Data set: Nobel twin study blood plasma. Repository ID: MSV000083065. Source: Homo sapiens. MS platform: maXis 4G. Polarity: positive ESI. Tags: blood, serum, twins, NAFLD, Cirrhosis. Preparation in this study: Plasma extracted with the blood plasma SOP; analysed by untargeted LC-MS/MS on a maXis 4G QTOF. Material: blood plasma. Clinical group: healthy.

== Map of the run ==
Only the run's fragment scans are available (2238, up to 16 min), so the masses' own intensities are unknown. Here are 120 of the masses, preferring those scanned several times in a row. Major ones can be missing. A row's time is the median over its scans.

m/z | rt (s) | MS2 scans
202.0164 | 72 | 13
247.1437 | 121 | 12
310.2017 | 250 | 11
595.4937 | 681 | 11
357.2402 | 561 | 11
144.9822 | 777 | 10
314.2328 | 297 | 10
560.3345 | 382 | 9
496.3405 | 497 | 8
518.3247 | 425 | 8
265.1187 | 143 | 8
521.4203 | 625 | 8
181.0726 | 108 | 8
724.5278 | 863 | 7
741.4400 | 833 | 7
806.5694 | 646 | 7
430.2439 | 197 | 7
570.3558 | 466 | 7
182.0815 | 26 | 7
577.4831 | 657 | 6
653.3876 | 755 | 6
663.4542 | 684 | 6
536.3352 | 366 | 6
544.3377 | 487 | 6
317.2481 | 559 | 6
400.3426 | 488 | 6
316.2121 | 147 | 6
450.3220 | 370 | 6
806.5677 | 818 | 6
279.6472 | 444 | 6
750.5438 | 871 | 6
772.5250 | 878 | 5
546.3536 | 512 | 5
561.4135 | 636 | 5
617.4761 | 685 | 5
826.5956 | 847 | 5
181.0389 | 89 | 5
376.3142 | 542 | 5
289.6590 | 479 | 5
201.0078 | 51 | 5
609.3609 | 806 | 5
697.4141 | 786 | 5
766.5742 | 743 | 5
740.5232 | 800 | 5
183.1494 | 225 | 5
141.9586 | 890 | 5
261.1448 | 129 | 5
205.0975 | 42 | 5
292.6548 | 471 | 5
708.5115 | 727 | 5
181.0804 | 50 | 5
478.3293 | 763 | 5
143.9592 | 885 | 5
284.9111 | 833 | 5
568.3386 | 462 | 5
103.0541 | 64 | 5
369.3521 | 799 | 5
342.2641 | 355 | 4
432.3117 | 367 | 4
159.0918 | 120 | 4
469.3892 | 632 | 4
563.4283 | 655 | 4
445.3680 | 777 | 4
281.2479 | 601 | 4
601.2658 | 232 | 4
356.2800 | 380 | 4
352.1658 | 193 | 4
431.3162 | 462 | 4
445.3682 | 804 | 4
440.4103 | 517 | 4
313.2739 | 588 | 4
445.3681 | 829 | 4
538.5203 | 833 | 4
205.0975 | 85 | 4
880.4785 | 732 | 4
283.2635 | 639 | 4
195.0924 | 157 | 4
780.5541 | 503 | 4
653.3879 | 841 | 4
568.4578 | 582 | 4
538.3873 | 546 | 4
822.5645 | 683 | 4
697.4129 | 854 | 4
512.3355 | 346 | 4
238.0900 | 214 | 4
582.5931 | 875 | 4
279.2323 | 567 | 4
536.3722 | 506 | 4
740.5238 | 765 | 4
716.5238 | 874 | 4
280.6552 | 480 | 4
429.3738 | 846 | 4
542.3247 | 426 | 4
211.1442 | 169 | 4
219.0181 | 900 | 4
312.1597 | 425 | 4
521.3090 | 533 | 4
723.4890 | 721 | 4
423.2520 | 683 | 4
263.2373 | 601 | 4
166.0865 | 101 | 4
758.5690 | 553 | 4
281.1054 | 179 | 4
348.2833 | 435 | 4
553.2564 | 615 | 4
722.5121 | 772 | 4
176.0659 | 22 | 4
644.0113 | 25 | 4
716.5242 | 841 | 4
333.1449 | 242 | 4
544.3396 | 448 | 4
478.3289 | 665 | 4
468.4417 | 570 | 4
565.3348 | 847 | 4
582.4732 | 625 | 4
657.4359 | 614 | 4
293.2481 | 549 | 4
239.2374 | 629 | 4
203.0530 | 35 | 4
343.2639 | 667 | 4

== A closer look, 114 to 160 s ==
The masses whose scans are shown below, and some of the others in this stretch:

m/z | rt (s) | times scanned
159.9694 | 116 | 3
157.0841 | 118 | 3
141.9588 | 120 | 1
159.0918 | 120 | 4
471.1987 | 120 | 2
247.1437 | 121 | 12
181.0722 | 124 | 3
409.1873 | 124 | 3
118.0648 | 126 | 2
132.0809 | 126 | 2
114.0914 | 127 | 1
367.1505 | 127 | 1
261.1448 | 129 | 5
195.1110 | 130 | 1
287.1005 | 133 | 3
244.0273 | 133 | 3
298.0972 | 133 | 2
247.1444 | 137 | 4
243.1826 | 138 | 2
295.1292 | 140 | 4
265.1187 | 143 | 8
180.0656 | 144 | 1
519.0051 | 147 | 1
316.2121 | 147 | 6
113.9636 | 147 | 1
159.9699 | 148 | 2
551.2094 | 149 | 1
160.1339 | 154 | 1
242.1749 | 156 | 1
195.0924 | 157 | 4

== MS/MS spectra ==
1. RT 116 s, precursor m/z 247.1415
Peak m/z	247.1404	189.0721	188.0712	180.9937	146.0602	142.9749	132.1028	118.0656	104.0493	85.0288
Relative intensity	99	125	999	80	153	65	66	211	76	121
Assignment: Low-mass fragments fit 85.0288 C4H5O2+.

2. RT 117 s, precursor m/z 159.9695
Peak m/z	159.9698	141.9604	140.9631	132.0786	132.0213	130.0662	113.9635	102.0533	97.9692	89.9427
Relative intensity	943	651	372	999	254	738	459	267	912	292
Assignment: Ion formula probably C4H2NO4S+. This scan alone may not settle the call.

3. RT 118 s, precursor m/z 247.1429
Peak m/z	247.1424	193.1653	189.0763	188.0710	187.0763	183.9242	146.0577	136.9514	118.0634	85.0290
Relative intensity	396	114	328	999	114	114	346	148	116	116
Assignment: Low-mass fragments fit 85.0290 C4H5O2+.

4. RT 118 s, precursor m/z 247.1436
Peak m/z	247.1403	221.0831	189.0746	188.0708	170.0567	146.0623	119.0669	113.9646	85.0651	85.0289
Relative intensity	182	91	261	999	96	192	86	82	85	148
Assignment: The ion is C14H19N2O2+. This scan alone may not settle the call. Confidence 0.96.
Fragment ions:
- 188.0708: C11H10NO2+
- 85.0651: C5H9O+
- 85.0289: C4H5O2+

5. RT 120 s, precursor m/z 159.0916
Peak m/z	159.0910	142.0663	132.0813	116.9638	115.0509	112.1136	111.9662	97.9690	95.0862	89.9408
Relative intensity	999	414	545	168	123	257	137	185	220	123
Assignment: Ion formula probably C10H11N2+. May be an in-source fragment.

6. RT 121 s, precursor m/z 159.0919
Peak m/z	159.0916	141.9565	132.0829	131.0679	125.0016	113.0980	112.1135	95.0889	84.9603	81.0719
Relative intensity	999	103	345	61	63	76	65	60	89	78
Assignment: The ion is C10H11N2+. May be an in-source fragment.

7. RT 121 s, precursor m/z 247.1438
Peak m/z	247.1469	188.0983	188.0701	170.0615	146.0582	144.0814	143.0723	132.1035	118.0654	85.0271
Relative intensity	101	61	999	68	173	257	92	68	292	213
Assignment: Ion formula probably C14H19N2O2+. Confidence 0.88.
Fragment ions:
- 247.1469: precursor
- 188.0701: C11H10NO2+
- 144.0814: C10H10N+
- 118.0654: C8H8N+

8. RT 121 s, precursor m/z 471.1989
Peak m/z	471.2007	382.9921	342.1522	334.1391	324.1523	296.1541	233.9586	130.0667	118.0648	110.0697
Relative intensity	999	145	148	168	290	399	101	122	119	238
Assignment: Ion formula probably C22H27N6O6+.

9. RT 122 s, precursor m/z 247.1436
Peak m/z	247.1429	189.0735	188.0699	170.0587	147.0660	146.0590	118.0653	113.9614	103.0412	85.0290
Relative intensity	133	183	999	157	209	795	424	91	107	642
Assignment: The ion is C14H19N2O2+. This scan alone may not settle the call. Confidence 0.96.
Fragment ions:
- 247.1429: precursor
- 188.0699: C11H10NO2+
- 118.0653: C8H8N+
- 103.0412: C7H5N+•
- 85.0290: C4H5O2+

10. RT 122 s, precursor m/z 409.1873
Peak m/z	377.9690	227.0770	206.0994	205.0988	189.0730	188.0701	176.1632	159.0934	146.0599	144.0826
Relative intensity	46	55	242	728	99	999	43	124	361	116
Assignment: The ion is C22H25N4O4+. This scan alone may not settle the call. Confidence 0.92.
Fragment ions:
- 227.0770: C8H11N4O4+
- 188.0701: C11H10NO2+
- 146.0599: C9H8NO+

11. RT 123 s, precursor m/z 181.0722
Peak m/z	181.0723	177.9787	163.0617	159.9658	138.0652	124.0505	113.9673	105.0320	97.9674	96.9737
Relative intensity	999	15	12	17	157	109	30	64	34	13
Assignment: The ion is C7H9N4O2+. This scan alone may not settle the call.

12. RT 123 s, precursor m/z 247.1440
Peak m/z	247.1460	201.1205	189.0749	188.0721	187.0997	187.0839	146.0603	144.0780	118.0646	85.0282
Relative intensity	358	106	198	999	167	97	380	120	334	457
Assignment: The ion is C14H19N2O2+.

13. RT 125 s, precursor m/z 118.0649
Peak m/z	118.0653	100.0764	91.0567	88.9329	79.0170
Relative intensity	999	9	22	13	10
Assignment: The ion is C8H8N+. This scan alone may not settle the call.

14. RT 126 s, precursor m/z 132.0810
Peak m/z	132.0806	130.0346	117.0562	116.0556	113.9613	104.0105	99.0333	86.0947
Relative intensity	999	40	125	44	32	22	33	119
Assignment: The ion is C9H10N+. This scan alone may not settle the call.

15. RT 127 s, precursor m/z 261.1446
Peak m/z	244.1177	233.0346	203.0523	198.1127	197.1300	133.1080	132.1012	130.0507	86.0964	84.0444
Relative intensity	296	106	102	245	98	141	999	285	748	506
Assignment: [M+H]+ of C11H20N2O5; probably gamma-Glutamylleucine, CC(C)CC(NC(=O)CCC(N)C(=O)O)C(=O)O or a near isomer. This scan alone may not settle the call. Confidence 0.81.
Fragment ions:
- 244.1177: C11H18NO5+
- 198.1127: C10H16NO3+
- 132.1012: C6H14NO2+
- 130.0507: C5H8NO3+
- 86.0964: C5H12N+
- 84.0444: C4H6NO+
Ranked candidates for C11H20N2O5 [M+H]+:
- gamma-Glutamylleucine, CC(C)CC(NC(=O)CCC(N)C(=O)O)C(=O)O, p=0.39
- gamma-Glu-Ile, CCC(C)C(NC(=O)CCC(N)C(=O)O)C(=O)O, p=0.16
- Glu-Leu, CC(C)CC(NC(=O)C(N)CCC(=O)O)C(=O)O, p=0.03
- 2-[[(4S)-4-amino-4-carboxybutanoyl]amino]hexanoic acid, CCCCC(NC(=O)CCC(N)C(=O)O)C(=O)O, p=0.03
- not listed, p=0.39

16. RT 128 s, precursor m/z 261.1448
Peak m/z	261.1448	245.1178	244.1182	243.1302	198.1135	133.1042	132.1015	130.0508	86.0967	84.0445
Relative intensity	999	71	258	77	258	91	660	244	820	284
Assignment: Tentatively gamma-Glutamylleucine, CC(C)CC(NC(=O)CCC(N)C(=O)O)C(=O)O or a related isomer (C11H20N2O5, [M+H]+). Confidence 0.55.
Fragment ions:
- 261.1448: precursor
- 244.1182: C11H18NO5+
- 198.1135: C10H16NO3+
- 132.1015: C6H14NO2+
- 130.0508: C5H8NO3+
- 86.0967: C5H12N+
- 84.0445: C4H6NO+

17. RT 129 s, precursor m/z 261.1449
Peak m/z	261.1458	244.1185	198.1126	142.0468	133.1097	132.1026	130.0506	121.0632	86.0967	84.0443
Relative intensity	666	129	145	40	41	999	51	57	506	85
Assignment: Tentatively gamma-Glutamylleucine, CC(C)CC(NC(=O)CCC(N)C(=O)O)C(=O)O or a related isomer (C11H20N2O5, [M+H]+). Confidence 0.54. Class: Carboxylic acids and derivatives.
Fragment ions:
- 261.1458: precursor
- 244.1185: C11H18NO5+
- 198.1126: C10H16NO3+
- 132.1026: C6H14NO2+
- 130.0506: C5H8NO3+
- 86.0967: C5H12N+
- 84.0443: C4H6NO+

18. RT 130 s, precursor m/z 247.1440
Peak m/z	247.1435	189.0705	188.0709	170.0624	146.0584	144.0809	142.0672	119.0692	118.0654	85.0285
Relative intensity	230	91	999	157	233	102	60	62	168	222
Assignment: The ion is C14H19N2O2+. This scan alone may not settle the call. Confidence 0.98.
Fragment ions:
- 247.1435: precursor
- 188.0709: C11H10NO2+
- 144.0809: C10H10N+
- 118.0654: C8H8N+
- 85.0285: C4H5O2+

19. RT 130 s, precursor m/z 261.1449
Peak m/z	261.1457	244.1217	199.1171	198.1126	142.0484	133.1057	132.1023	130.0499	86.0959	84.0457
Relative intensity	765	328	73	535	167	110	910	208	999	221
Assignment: Tentatively gamma-Glutamylleucine, CC(C)CC(NC(=O)CCC(N)C(=O)O)C(=O)O or a related isomer (C11H20N2O5, [M+H]+). Confidence 0.54. Class: Carboxylic acids and derivatives. This scan alone may not settle the call.
Fragment ions:
- 261.1457: precursor
- 198.1126: C10H16NO3+
- 132.1023: C6H14NO2+
- 130.0499: C5H8NO3+
- 86.0959: C5H12N+
Ranked candidates for C11H20N2O5 [M+H]+:
- gamma-Glutamylleucine, CC(C)CC(NC(=O)CCC(N)C(=O)O)C(=O)O, p=0.39
- gamma-Glu-Ile, CCC(C)C(NC(=O)CCC(N)C(=O)O)C(=O)O, p=0.23
- 2-[[(4S)-4-amino-4-carboxybutanoyl]amino]hexanoic acid, CCCCC(NC(=O)CCC(N)C(=O)O)C(=O)O, p=0.05
- not listed, p=0.33

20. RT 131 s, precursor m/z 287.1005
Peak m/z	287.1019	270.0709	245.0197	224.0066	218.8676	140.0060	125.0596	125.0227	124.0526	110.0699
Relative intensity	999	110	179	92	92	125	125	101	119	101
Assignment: Ion formula probably C13H16N2NaO4+. This scan alone may not settle the call.

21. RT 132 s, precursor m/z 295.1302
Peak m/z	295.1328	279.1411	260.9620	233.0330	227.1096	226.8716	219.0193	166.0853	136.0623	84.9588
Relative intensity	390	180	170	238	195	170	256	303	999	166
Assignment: Ion formula probably C14H19N2O5+. This scan alone may not settle the call. Much of the strong signal is not assigned to this ion.

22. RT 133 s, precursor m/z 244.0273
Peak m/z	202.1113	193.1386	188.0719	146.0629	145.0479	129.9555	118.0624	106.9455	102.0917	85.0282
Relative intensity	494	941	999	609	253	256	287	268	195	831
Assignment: Low-mass fragments fit 85.0282 C4H5O2+.

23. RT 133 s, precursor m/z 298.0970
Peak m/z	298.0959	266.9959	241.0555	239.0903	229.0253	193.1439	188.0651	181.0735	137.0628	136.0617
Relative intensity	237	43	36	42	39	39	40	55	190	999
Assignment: Likely formula C11H15N5O3S ([M+H]+, ion C11H16N5O3S+). Confidence 0.90.
Fragment ions:
- 298.0959: precursor
- 136.0617: C5H6N5+

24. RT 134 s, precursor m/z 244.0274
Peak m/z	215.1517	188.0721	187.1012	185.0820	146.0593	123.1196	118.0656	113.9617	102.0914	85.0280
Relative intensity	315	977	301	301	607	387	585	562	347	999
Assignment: Low-mass fragments fit 118.0656 C8H8N+, 85.0280 C4H5O2+.

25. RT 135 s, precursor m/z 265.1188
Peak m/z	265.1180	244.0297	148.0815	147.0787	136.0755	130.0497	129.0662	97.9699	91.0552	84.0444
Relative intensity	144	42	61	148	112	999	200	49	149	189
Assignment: [M+H]+ of C13H16N2O4; best candidate, uncertain: Phenylacetylglutamine, NC(=O)CCC(NC(=O)Cc1ccccc1)C(=O)O. Confidence 0.54. Class: Carboxylic acids and derivatives. This scan alone may not settle the call.
Fragment ions:
- 265.1180: precursor
- 136.0755: C8H10NO+
- 130.0497: C5H8NO3+
- 129.0662: C5H9N2O2+
- 91.0552: C7H7+
- 84.0444: C4H6NO+
Ranked candidates for C13H16N2O4 [M+H]+:
- Phenylacetylglutamine, NC(=O)CCC(NC(=O)Cc1ccccc1)C(=O)O, p=0.54
- not listed, p=0.46

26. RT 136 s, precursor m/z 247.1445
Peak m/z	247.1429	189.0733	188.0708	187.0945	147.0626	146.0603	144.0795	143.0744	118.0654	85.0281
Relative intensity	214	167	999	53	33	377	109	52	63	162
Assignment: The ion is C14H19N2O2+. This scan alone may not settle the call. Confidence 0.98.
Fragment ions:
- 247.1429: precursor
- 188.0708: C11H10NO2+
- 146.0603: C9H8NO+
- 118.0654: C8H8N+
- 85.0281: C4H5O2+

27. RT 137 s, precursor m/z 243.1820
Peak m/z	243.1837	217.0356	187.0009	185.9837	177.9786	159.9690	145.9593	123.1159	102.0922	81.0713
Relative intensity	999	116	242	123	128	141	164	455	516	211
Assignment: Unassigned.

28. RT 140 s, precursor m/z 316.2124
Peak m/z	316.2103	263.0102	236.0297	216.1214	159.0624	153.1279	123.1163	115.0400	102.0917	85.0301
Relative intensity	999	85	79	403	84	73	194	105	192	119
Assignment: Likely formula C16H29NO5 ([M+H]+, ion C16H30NO5+).

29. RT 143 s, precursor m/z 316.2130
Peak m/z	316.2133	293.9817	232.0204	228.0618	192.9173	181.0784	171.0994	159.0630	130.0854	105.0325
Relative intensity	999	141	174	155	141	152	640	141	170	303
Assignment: Ion formula probably C16H30NO5+. This scan alone may not settle the call. Much of the strong signal is not assigned to this ion.

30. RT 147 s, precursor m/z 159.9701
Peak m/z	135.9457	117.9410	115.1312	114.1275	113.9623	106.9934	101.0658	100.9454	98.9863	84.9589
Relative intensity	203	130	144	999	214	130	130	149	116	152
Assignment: Ion formula probably C4H2NO4S+. This scan alone may not settle the call. Much of the strong signal is not assigned to this ion.

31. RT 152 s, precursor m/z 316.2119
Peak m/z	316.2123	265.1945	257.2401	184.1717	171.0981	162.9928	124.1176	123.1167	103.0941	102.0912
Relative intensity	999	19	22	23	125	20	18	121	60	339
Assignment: Likely formula C16H29NO5 ([M+H]+, ion C16H30NO5+). This scan alone may not settle the call. Confidence 0.74.
Fragment ions:
- 316.2123: precursor
- 123.1167: C9H15+
- 102.0912: C5H12NO+
Ranked candidates for C16H29NO5 [M+H]+:
- COC(=O)CCC(=O)OCCN1C(C)(C)CC(O)CC1(C)C, p=0.16
- not listed, p=0.84

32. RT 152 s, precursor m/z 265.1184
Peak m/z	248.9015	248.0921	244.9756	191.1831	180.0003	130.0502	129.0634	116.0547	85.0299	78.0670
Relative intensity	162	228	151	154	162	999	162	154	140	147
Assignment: [M+H]+ of C13H16N2O4; best candidate, uncertain: Phenylacetylglutamine, NC(=O)CCC(NC(=O)Cc1ccccc1)C(=O)O. Much of the strong signal is not assigned to this ion.

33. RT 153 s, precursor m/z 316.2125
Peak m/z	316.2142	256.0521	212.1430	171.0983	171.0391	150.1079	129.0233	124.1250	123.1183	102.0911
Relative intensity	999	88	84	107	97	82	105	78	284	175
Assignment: Low-mass fragments fit 102.0911 C5H12NO+.

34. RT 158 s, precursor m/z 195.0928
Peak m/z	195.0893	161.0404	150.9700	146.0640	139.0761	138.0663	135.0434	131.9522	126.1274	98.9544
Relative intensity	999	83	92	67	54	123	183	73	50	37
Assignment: Unassigned.

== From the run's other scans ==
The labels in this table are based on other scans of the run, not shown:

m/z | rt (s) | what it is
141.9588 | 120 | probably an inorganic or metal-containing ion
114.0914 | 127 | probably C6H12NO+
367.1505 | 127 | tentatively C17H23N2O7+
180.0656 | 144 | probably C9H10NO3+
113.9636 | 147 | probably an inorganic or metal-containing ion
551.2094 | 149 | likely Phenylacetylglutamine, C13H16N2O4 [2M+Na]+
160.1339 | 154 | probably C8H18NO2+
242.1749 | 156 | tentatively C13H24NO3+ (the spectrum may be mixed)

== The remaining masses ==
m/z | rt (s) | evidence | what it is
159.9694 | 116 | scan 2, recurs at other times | tentatively C4H2NO4S+ (perhaps background, or a peak's tail)
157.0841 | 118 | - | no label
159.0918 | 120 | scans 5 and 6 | tentatively C10H11N2+
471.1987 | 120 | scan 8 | tentatively C22H27N6O6+
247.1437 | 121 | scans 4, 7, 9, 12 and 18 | probably C14H19N2O2+
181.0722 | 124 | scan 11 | probably C7H9N4O2+
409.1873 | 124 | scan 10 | probably C22H25N4O4+
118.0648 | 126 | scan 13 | probably C8H8N+
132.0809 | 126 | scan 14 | probably C9H10N+
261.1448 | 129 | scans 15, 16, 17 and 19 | likely gamma-Glutamylleucine or an isomer, C11H20N2O5 [M+H]+
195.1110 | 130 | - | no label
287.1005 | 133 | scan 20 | tentatively C13H16N2NaO4+
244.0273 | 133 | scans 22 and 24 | no label
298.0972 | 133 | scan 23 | probably C11H15N5O3S [M+H]+
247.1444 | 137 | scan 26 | probably C14H19N2O2+
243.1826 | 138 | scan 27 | no label
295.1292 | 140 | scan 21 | tentatively C14H19N2O5+ (the spectrum may be mixed)
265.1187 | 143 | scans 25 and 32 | tentatively Phenylacetylglutamine, C13H16N2O4 [M+H]+
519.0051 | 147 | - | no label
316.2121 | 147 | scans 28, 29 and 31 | probably C16H29NO5 [M+H]+
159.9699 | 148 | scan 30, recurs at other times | tentatively C4H2NO4S+ (the spectrum may be mixed) (perhaps background, or a peak's tail)
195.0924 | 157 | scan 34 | no label